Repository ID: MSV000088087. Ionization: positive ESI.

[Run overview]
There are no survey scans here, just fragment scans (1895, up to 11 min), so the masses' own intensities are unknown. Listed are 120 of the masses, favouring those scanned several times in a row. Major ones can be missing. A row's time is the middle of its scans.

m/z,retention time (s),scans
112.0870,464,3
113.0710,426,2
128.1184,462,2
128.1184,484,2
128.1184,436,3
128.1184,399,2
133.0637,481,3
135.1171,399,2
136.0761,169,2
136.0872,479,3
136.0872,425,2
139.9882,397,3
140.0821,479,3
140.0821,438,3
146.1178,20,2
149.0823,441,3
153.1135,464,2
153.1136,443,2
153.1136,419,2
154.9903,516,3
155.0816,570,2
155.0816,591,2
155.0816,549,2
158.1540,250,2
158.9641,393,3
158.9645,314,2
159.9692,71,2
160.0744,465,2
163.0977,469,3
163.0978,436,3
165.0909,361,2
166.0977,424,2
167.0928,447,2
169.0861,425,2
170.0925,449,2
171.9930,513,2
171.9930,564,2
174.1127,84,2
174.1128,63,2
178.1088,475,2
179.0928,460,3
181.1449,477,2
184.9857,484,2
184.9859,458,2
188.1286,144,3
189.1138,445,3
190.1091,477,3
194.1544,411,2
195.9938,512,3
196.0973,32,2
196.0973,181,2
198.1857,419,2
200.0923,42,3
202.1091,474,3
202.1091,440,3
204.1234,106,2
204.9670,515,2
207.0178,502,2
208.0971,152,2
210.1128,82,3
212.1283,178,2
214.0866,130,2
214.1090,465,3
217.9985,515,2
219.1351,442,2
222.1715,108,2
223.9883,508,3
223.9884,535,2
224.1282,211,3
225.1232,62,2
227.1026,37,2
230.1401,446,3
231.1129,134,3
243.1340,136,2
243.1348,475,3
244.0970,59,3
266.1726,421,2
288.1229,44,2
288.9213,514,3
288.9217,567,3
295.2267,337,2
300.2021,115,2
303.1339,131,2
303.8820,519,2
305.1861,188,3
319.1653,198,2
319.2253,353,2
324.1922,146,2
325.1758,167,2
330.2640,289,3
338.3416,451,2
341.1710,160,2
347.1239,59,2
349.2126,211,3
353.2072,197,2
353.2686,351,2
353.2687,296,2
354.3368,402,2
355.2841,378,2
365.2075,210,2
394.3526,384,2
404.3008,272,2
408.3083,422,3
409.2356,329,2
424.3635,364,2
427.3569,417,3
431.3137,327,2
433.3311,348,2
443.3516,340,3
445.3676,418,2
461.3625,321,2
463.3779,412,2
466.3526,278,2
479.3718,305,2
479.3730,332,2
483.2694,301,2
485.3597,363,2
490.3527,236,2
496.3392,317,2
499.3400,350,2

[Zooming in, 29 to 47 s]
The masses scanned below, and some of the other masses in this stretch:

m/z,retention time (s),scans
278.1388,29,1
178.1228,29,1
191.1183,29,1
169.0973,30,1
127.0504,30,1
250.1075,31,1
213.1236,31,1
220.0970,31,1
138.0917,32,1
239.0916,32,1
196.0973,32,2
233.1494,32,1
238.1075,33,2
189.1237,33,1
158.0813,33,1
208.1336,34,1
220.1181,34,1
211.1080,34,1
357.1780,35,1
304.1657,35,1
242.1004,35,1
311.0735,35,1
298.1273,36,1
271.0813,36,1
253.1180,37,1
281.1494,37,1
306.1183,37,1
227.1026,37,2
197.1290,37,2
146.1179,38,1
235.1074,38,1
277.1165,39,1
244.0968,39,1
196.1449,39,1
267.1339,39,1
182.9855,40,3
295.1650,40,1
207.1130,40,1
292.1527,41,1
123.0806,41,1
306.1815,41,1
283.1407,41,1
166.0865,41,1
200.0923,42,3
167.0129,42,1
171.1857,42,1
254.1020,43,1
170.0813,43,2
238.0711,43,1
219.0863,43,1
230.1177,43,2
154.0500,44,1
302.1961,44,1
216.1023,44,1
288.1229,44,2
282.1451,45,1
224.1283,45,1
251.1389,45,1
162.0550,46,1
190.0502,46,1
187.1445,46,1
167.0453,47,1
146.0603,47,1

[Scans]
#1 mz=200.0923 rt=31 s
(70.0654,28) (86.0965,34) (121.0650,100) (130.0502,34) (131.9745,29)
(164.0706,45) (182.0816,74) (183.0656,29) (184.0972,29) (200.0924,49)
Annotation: The ion is C9H14NO4+. Confidence 0.92.
Fragment ions: 70.0654: C4H8N+ | 86.0965: C5H12N+ | 121.0650: C8H9O+ (loss of CH5NO3) | 130.0502: C5H8NO3+ (loss of C4H6O) | 164.0706: C9H10NO2+ (loss of 2 H2O) | 182.0816: C9H12NO3+ (loss of H2O) | 183.0656: C9H11O4+ (loss of NH3) | 200.0924: C9H14NO4+ (precursor)

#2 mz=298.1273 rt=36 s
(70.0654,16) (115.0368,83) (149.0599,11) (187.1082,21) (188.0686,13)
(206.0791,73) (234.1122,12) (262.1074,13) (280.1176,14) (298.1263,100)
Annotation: Neutral losses: H2O to 280.1176, 2 H2O to 262.1074, CH2O2 + H2O to 234.1122. Low-mass fragments fit 70.0654 C4H8N+.

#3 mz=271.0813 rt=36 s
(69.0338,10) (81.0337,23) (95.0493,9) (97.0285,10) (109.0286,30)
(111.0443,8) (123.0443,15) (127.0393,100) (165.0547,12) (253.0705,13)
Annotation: The ion is C12H15O7+. Confidence 0.99.
Fragment ions: 69.0338: C4H5O+ | 81.0337: C5H5O+ | 95.0493: C6H7O+ | 97.0285: C5H5O2+ | 109.0286: C6H5O2+ | 111.0443: C6H7O2+ | 123.0443: C7H7O2+ | 127.0393: C6H7O3+ | 165.0547: C9H9O3+ | 253.0705: C12H13O6+ (loss of H2O)

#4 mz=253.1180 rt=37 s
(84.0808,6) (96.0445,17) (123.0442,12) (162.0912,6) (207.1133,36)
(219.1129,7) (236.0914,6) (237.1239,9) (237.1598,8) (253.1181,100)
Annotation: The ion is C12H17N2O4+. Confidence 1.00.
Fragment ions: 84.0808: C5H10N+ | 96.0445: C5H6NO+ | 123.0442: C7H7O2+ | 162.0912: C10H12NO+ (loss of C2H5NO3) | 207.1133: C11H15N2O2+ (loss of CH2O2) | 236.0914: C12H14NO4+ (loss of NH3) | 253.1181: C12H17N2O4+ (precursor)

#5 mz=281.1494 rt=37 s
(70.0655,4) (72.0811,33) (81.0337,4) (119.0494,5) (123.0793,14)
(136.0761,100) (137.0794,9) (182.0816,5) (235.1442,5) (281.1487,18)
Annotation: [M+H]+ of C14H20N2O4; a weak lead is Val-Tyr, CC(C)C(N)C(=O)NC(Cc1ccc(O)cc1)C(=O)O or something close to it. Confidence 0.67.
Possible structures for C14H20N2O4 [M+H]+ (probability): Val-Tyr, CC(C)C(N)C(=O)NC(Cc1ccc(O)cc1)C(=O)O: 0.21 | Tyrosyl-Valine, CC(C)C(NC(=O)C(N)Cc1ccc(O)cc1)C(=O)O: 0.05 | something else: 0.74
Fragment ions: 70.0655: C4H8N+ | 72.0811: C4H10N+ | 81.0337: C5H5O+ | 119.0494: C8H7O+ | 136.0761: C8H10NO+ | 182.0816: C9H12NO3+ (loss of C5H9NO) | 235.1442: C13H19N2O2+ (loss of CH2O2) | 281.1487: C14H21N2O4+ (precursor)

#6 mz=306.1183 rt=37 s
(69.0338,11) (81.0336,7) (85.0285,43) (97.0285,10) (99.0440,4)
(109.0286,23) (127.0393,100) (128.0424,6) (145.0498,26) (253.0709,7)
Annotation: The ion is C12H20NO8+. Confidence 1.00. Class: Organooxygen compounds.
Fragment ions: 69.0338: C4H5O+ | 81.0336: C5H5O+ | 85.0285: C4H5O2+ | 97.0285: C5H5O2+ | 99.0440: C5H7O2+ | 109.0286: C6H5O2+ | 127.0393: C6H7O3+ | 145.0498: C6H9O4+ | 253.0709: C12H13O6+ (loss of 2 H2O + NH3)

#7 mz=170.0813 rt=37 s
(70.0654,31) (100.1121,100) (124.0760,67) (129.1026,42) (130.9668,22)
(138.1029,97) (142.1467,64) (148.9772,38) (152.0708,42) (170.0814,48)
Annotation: The ion is C8H12NO3+.

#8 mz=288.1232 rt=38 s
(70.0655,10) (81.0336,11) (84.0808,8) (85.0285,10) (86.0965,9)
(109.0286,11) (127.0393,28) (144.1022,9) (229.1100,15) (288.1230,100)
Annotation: The ion is C16H18NO4+. Confidence 0.95.
Fragment ions: 70.0655: C4H8N+ | 81.0336: C5H5O+ | 84.0808: C5H10N+ | 85.0285: C4H5O2+ | 86.0965: C5H12N+ | 109.0286: C6H5O2+ | 127.0393: C6H7O3+ | 229.1100: C14H15NO2+• | 288.1230: C16H18NO4+ (precursor)

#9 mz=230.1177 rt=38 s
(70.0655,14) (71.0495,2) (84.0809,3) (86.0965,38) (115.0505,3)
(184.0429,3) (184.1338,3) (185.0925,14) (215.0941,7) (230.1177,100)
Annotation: The ion is C14H16NO2+.

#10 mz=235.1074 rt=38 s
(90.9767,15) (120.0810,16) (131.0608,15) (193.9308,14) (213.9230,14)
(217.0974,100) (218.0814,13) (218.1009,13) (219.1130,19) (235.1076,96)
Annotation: The ion is C12H15N2O3+. Confidence 0.97.
Fragment ions: 120.0810: C8H10N+ | 131.0608: C8H7N2+ | 217.0974: C12H13N2O2+ (loss of H2O) | 218.0814: C12H12NO3+ (loss of NH3) | 235.1076: C12H15N2O3+ (precursor)

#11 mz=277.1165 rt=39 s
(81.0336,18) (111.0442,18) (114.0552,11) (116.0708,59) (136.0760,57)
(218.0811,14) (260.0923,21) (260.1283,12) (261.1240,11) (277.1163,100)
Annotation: Tentative composition C12H18N2NaO4+. This scan alone may not settle the call. Confidence 0.62.
Fragment ions: 81.0336: C5H5O+ | 111.0442: C6H7O2+ | 114.0552: C5H8NO2+ | 116.0708: C5H10NO2+ | 136.0760: C8H10NO+ | 218.0811: C12H12NO3+ | 277.1163: C12H18N2NaO4+ (precursor)

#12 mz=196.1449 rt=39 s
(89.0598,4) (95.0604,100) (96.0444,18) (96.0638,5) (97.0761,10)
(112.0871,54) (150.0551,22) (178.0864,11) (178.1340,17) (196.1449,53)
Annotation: C10H18N3O+; most likely C10H17N3O as [M+H]+. No structure assigned. Confidence 0.94. Class: Fatty Acyls.
Fragment ions: 95.0604: C5H7N2+ | 96.0444: C5H6NO+ | 97.0761: C5H9N2+ (loss of C5H9NO) | 112.0871: C5H10N3+ (loss of C5H8O) | 178.1340: C10H16N3+ (loss of H2O) | 196.1449: C10H18N3O+ (precursor)

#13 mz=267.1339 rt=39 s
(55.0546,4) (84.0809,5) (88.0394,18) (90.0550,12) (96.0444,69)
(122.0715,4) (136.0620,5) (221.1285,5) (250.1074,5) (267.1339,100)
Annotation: The ion is C13H19N2O4+. Confidence 0.94. Class: Carboxylic acids and derivatives.
Fragment ions: 55.0546: C4H7+ | 84.0809: C5H10N+ | 88.0394: C3H6NO2+ | 90.0550: C3H8NO2+ | 96.0444: C5H6NO+ | 221.1285: C12H17N2O2+ (loss of CH2O2) | 250.1074: C13H16NO4+ (loss of NH3) | 267.1339: C13H19N2O4+ (precursor)

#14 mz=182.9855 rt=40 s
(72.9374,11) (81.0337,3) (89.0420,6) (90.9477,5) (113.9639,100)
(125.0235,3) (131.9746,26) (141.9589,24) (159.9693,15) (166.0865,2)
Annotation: Likely inorganic or metal-containing ion. Confidence 0.80.

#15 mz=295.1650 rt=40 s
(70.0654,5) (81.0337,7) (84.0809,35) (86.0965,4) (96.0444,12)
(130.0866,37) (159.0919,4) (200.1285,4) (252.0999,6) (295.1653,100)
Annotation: The ion is C15H23N2O4+. Confidence 0.92. Class: Carboxylic acids and derivatives.
Fragment ions: 70.0654: C4H8N+ | 81.0337: C5H5O+ | 84.0809: C5H10N+ | 86.0965: C5H12N+ | 96.0444: C5H6NO+ | 130.0866: C6H12NO2+ | 159.0919: C10H11N2+ | 200.1285: C10H18NO3+ (loss of C5H5NO) | 295.1653: C15H23N2O4+ (precursor)

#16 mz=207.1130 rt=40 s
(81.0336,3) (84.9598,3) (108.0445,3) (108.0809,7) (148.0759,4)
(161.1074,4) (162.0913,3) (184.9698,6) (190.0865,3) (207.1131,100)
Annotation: The ion is C11H15N2O2+. Confidence 0.94.
Fragment ions: 81.0336: C5H5O+ | 108.0445: C6H6NO+ (loss of C5H9NO) | 108.0809: C7H10N+ (loss of C4H5NO2) | 148.0759: C9H10NO+ (loss of C2H5NO) | 161.1074: C10H13N2+ (loss of CH2O2) | 162.0913: C10H12NO+ (loss of CH3NO) | 190.0865: C11H12NO2+ (loss of NH3) | 207.1131: C11H15N2O2+ (precursor)

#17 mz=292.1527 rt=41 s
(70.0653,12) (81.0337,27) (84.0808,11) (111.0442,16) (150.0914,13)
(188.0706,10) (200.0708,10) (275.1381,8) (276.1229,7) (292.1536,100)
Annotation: Low-mass fragments fit 150.0914 C9H12NO+, 111.0442 C6H7O2+, 84.0808 C5H10N+, 81.0337 C5H5O+, 70.0653 C4H8N+.

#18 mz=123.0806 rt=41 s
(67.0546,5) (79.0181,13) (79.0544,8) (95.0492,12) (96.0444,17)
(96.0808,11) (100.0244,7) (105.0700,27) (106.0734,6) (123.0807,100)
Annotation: C8H11O+; most likely C8H10O as [M+H]+. No structure assigned. Confidence 0.82.
Possible structures for C8H10O [M+H]+ (probability): 1-Phenylethanol, CC(O)c1ccccc1: 0.12 | 2-Phenylethanol, OCCc1ccccc1: 0.05 | 2-Methylbenzyl alcohol, Cc1ccccc1CO: 0.05 | something else: 0.78
Fragment ions: 67.0546: C5H7+ (loss of C3H4O) | 79.0181: C5H3O+ (loss of C3H8) | 79.0544: C6H7+ (loss of C2H4O) | 95.0492: C6H7O+ (loss of C2H4) | 105.0700: C8H9+ (loss of H2O) | 123.0807: C8H11O+ (precursor)

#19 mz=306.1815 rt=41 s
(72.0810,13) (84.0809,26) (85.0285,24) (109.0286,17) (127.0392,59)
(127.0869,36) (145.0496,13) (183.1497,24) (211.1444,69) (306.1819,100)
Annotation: Formula candidates: C16H24N3O3+ 0.69. If C16H24N3O3+: peaks explained: 211.1444 C11H19N2O2+, 183.1497 C10H19N2O+, 127.0869 C6H11N2O+, 127.0392 C6H7O3+, 109.0286 C6H5O2+, 85.0285 C4H5O2+, 84.0809 C5H10N+, 72.0810 C4H10N+.

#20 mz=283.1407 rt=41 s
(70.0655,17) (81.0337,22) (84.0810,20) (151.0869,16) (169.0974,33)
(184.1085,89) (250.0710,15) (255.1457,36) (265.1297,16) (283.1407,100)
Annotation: Tentative composition C12H19N4O4+. Confidence 0.57.
Possible structures for C12H18N4O4 [M+H]+ (probability): CC(C(C)N1CC(=O)NC(=O)C1)N1CC(=O)NC(=O)C1: 0.38 | something else: 0.62
Fragment ions: 70.0655: C4H8N+ | 81.0337: C5H5O+ | 84.0810: C5H10N+ | 151.0869: C8H11N2O+ | 169.0974: C8H13N2O2+ | 184.1085: C8H14N3O2+ (loss of C4H5NO2) | 255.1457: C11H19N4O3+ (loss of CO) | 265.1297: C12H17N4O3+ (loss of H2O) | 283.1407: C12H19N4O4+ (precursor)

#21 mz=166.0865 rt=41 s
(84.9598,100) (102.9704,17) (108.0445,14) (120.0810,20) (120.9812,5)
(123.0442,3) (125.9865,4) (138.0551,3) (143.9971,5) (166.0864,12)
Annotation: The ion is C9H12NO2+. Much of the strong signal is not assigned to this ion.

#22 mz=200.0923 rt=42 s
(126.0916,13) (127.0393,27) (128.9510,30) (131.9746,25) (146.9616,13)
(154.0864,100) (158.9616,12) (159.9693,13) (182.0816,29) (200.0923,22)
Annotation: Tentative composition C9H14NO4+. Confidence 0.88.
Fragment ions: 126.0916: C7H12NO+ (loss of C2H2O3) | 127.0393: C6H7O3+ (loss of C3H7NO) | 154.0864: C8H12NO2+ (loss of CH2O2) | 182.0816: C9H12NO3+ (loss of H2O) | 200.0923: C9H14NO4+ (precursor)

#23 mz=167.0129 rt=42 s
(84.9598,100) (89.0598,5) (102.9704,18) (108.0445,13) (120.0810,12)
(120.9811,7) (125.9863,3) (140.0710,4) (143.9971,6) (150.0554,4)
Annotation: Reads as calcium adduct ion (CaC5H7N2O2+). Confidence 0.86.

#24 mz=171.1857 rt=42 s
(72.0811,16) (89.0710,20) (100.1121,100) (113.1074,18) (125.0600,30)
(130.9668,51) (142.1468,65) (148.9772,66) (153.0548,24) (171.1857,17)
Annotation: C10H23N2+; most likely C10H22N2 as [M+H]+. No structure assigned. Much of the strong signal is not assigned to this ion.

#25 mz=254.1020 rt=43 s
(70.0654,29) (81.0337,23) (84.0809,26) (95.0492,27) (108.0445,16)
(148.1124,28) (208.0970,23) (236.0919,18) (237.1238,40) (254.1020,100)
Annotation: The ion is C12H16NO5+. Confidence 0.90.
Fragment ions: 70.0654: C4H8N+ | 81.0337: C5H5O+ | 84.0809: C5H10N+ | 95.0492: C6H7O+ | 108.0445: C6H6NO+ | 148.1124: C10H14N+ | 208.0970: C11H14NO3+ (loss of CH2O2) | 236.0919: C12H14NO4+ (loss of H2O) | 254.1020: C12H16NO5+ (precursor)

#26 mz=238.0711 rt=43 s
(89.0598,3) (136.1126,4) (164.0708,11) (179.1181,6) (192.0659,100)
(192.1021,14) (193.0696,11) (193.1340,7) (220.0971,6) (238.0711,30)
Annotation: C11H12NO5+; most likely C11H11NO5 as [M+H]+. No structure assigned. Confidence 0.94.
Fragment ions: 164.0708: C9H10NO2+ (loss of C2H2O3) | 192.0659: C10H10NO3+ (loss of CH2O2) | 238.0711: C11H12NO5+ (precursor)

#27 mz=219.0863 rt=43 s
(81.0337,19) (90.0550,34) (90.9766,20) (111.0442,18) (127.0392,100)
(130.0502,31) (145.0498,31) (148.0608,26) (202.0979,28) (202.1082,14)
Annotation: Tentative composition C9H15O6+.

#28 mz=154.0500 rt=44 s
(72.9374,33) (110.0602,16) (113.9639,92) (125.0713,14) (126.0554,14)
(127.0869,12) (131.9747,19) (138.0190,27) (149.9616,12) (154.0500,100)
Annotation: C7H8NO3+; most likely C7H7NO3 as [M+H]+. No structure assigned.

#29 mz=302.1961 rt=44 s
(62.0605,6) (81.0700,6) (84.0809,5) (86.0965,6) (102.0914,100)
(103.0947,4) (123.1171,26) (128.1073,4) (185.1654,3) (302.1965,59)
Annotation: Tentatively CC1(C)CC(OC(=O)CCC(=O)O)CC(C)(C)N1CCO (C15H27NO5, [M+H]+). Confidence 0.65.
Possible structures for C15H27NO5 [M+H]+ (probability): CC1(C)CC(OC(=O)CCC(=O)O)CC(C)(C)N1CCO: 0.65 | CC1(C)CC(O)CC(C)(C)N1CCOC(=O)CCC(=O)O: 0.05 | CCON1C(C)(C)CC(OC(=O)CCC(=O)O)CC1(C)C: 0.04 | CC(O)N1C(C)(C)CC(OC(=O)CCC(=O)O)CC1(C)C: 0.03 | something else: 0.23
Fragment ions: 62.0605: C2H8NO+ | 81.0700: C6H9+ | 84.0809: C5H10N+ | 86.0965: C5H12N+ | 102.0914: C5H12NO+ | 123.1171: C9H15+ | 128.1073: C7H14NO+ | 302.1965: C15H28NO5+ (precursor)

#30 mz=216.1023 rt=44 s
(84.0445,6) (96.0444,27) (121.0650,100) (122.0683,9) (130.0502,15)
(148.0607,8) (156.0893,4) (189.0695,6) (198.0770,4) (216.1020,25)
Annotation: Tentative composition C13H14NO2+. Confidence 0.62.
Fragment ions: 84.0445: C4H6NO+ | 96.0444: C5H6NO+ | 121.0650: C8H9O+ (loss of C5H5NO) | 216.1020: C13H14NO2+ (precursor)

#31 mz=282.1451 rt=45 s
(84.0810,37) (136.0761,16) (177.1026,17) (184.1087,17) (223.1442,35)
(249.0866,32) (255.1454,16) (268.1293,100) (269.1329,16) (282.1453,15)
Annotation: Tentative composition C13H20N3O4+. The call may need more than this one scan. Confidence 0.66.
Possible structures for C13H19N3O4 [M+H]+ (probability): CC(C)CC1NC(=O)N(CC(=O)N2CCCC2=O)C1=O (in silico): 0.10 | something else: 0.90
Fragment ions: 84.0810: C5H10N+ | 136.0761: C8H10NO+ | 177.1026: C10H13N2O+ | 184.1087: C8H14N3O2+ (loss of C5H6O2) | 223.1442: C12H19N2O2+ (loss of CHNO2) | 268.1293: C12H18N3O4+ (loss of CH2) | 282.1453: C13H20N3O4+ (precursor)

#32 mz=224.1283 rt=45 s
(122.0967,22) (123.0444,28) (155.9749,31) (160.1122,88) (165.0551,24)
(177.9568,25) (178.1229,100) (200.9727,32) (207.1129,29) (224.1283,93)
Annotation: The ion is C12H18NO3+. Confidence 1.00. Class: Carboxylic acids and derivatives.
Fragment ions: 122.0967: C8H12N+ | 123.0444: C7H7O2+ | 160.1122: C11H14N+ (loss of CH2O2 + H2O) | 165.0551: C9H9O3+ (loss of C3H9N) | 178.1229: C11H16NO+ (loss of CH2O2) | 224.1283: C12H18NO3+ (precursor)

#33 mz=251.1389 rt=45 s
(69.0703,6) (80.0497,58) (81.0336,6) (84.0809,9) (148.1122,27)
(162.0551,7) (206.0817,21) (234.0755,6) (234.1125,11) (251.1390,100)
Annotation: The ion is C13H19N2O3+. Confidence 0.93.
Fragment ions: 69.0703: C5H9+ | 80.0497: C5H6N+ | 81.0336: C5H5O+ | 84.0809: C5H10N+ | 148.1122: C10H14N+ | 162.0551: C9H8NO2+ (loss of C4H11NO) | 206.0817: C11H12NO3+ (loss of C2H7N) | 234.1125: C13H16NO3+ (loss of NH3) | 251.1390: C13H19N2O3+ (precursor)

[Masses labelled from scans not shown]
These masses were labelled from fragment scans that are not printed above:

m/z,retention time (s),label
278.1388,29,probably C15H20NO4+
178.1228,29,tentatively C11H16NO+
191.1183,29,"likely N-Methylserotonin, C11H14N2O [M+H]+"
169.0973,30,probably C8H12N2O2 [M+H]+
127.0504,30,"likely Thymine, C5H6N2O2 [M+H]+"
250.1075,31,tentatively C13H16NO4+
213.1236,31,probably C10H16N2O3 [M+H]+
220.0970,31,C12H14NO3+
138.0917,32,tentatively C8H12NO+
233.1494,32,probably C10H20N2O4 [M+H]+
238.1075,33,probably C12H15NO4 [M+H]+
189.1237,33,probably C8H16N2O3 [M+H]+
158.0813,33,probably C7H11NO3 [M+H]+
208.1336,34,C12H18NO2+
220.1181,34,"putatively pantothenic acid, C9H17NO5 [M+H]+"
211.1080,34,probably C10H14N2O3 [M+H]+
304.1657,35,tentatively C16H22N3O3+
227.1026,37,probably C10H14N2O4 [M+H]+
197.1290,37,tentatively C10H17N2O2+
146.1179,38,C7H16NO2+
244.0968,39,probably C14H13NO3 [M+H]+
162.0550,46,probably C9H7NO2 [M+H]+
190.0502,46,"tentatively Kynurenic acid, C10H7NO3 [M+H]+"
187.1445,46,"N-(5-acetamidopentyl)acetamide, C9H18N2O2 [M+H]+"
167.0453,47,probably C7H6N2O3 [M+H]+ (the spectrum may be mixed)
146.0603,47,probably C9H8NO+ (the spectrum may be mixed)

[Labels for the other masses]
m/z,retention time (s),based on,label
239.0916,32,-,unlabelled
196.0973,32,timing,probably [M+H-NH3]+ of the molecule that gives 213.1236 (C10H16N2O3)
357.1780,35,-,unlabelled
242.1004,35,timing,probably [M+Na]+ of the molecule that gives 220.1181 (putatively pantothenic acid)
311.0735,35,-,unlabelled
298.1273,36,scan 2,unlabelled
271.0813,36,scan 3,C12H15O7+
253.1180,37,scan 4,C12H17N2O4+
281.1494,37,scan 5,"tentatively Val-Tyr or an isomer, C14H20N2O4 [M+H]+"
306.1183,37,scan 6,C12H20NO8+
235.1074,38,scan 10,C12H15N2O3+
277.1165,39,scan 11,tentatively C12H18N2NaO4+
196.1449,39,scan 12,probably C10H17N3O [M+H]+
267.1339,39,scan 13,C13H19N2O4+
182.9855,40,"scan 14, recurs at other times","probably an inorganic or metal-containing ion (perhaps background, or a peak's tail)"
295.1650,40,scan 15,C15H23N2O4+
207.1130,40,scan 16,C11H15N2O2+
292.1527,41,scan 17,unlabelled
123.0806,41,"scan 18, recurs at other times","probably C8H10O [M+H]+ (perhaps background, or a peak's tail)"
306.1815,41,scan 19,unlabelled
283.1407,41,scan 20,tentatively C12H19N4O4+
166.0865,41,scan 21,probably C9H12NO2+ (the spectrum may be mixed)
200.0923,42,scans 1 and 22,C9H14NO4+
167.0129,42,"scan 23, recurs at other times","probably a calcium adduct ion (perhaps background, or a peak's tail)"
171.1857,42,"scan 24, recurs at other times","probably C10H22N2 [M+H]+ (the spectrum may be mixed) (perhaps background, or a peak's tail)"
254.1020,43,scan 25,C12H16NO5+
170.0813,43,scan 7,probably C8H12NO3+
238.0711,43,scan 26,probably C11H11NO5 [M+H]+
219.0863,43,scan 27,tentatively C9H15O6+
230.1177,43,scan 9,probably C14H16NO2+
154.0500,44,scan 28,probably C7H7NO3 [M+H]+
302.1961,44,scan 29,"tentatively CC1(C)CC(OC(=O)CCC(=O)O)CC(C)(C)N1CCO, C15H27NO5 [M+H]+, usually a lab contaminant"
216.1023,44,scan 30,tentatively C13H14NO2+
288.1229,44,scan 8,C16H18NO4+
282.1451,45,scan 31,tentatively C13H20N3O4+
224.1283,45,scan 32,C12H18NO3+
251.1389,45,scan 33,C13H19N2O3+

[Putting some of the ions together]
- At 31 s, 2 masses probably come from one molecule, C10H16N2O3: 213.1236 [M+H]+ and 196.0973 [M+H-NH3]+.
- At 34 s, 2 masses probably come from one molecule, putatively pantothenic acid (C9H17NO5): 220.1181 [M+H]+ and 242.1004 [M+Na]+.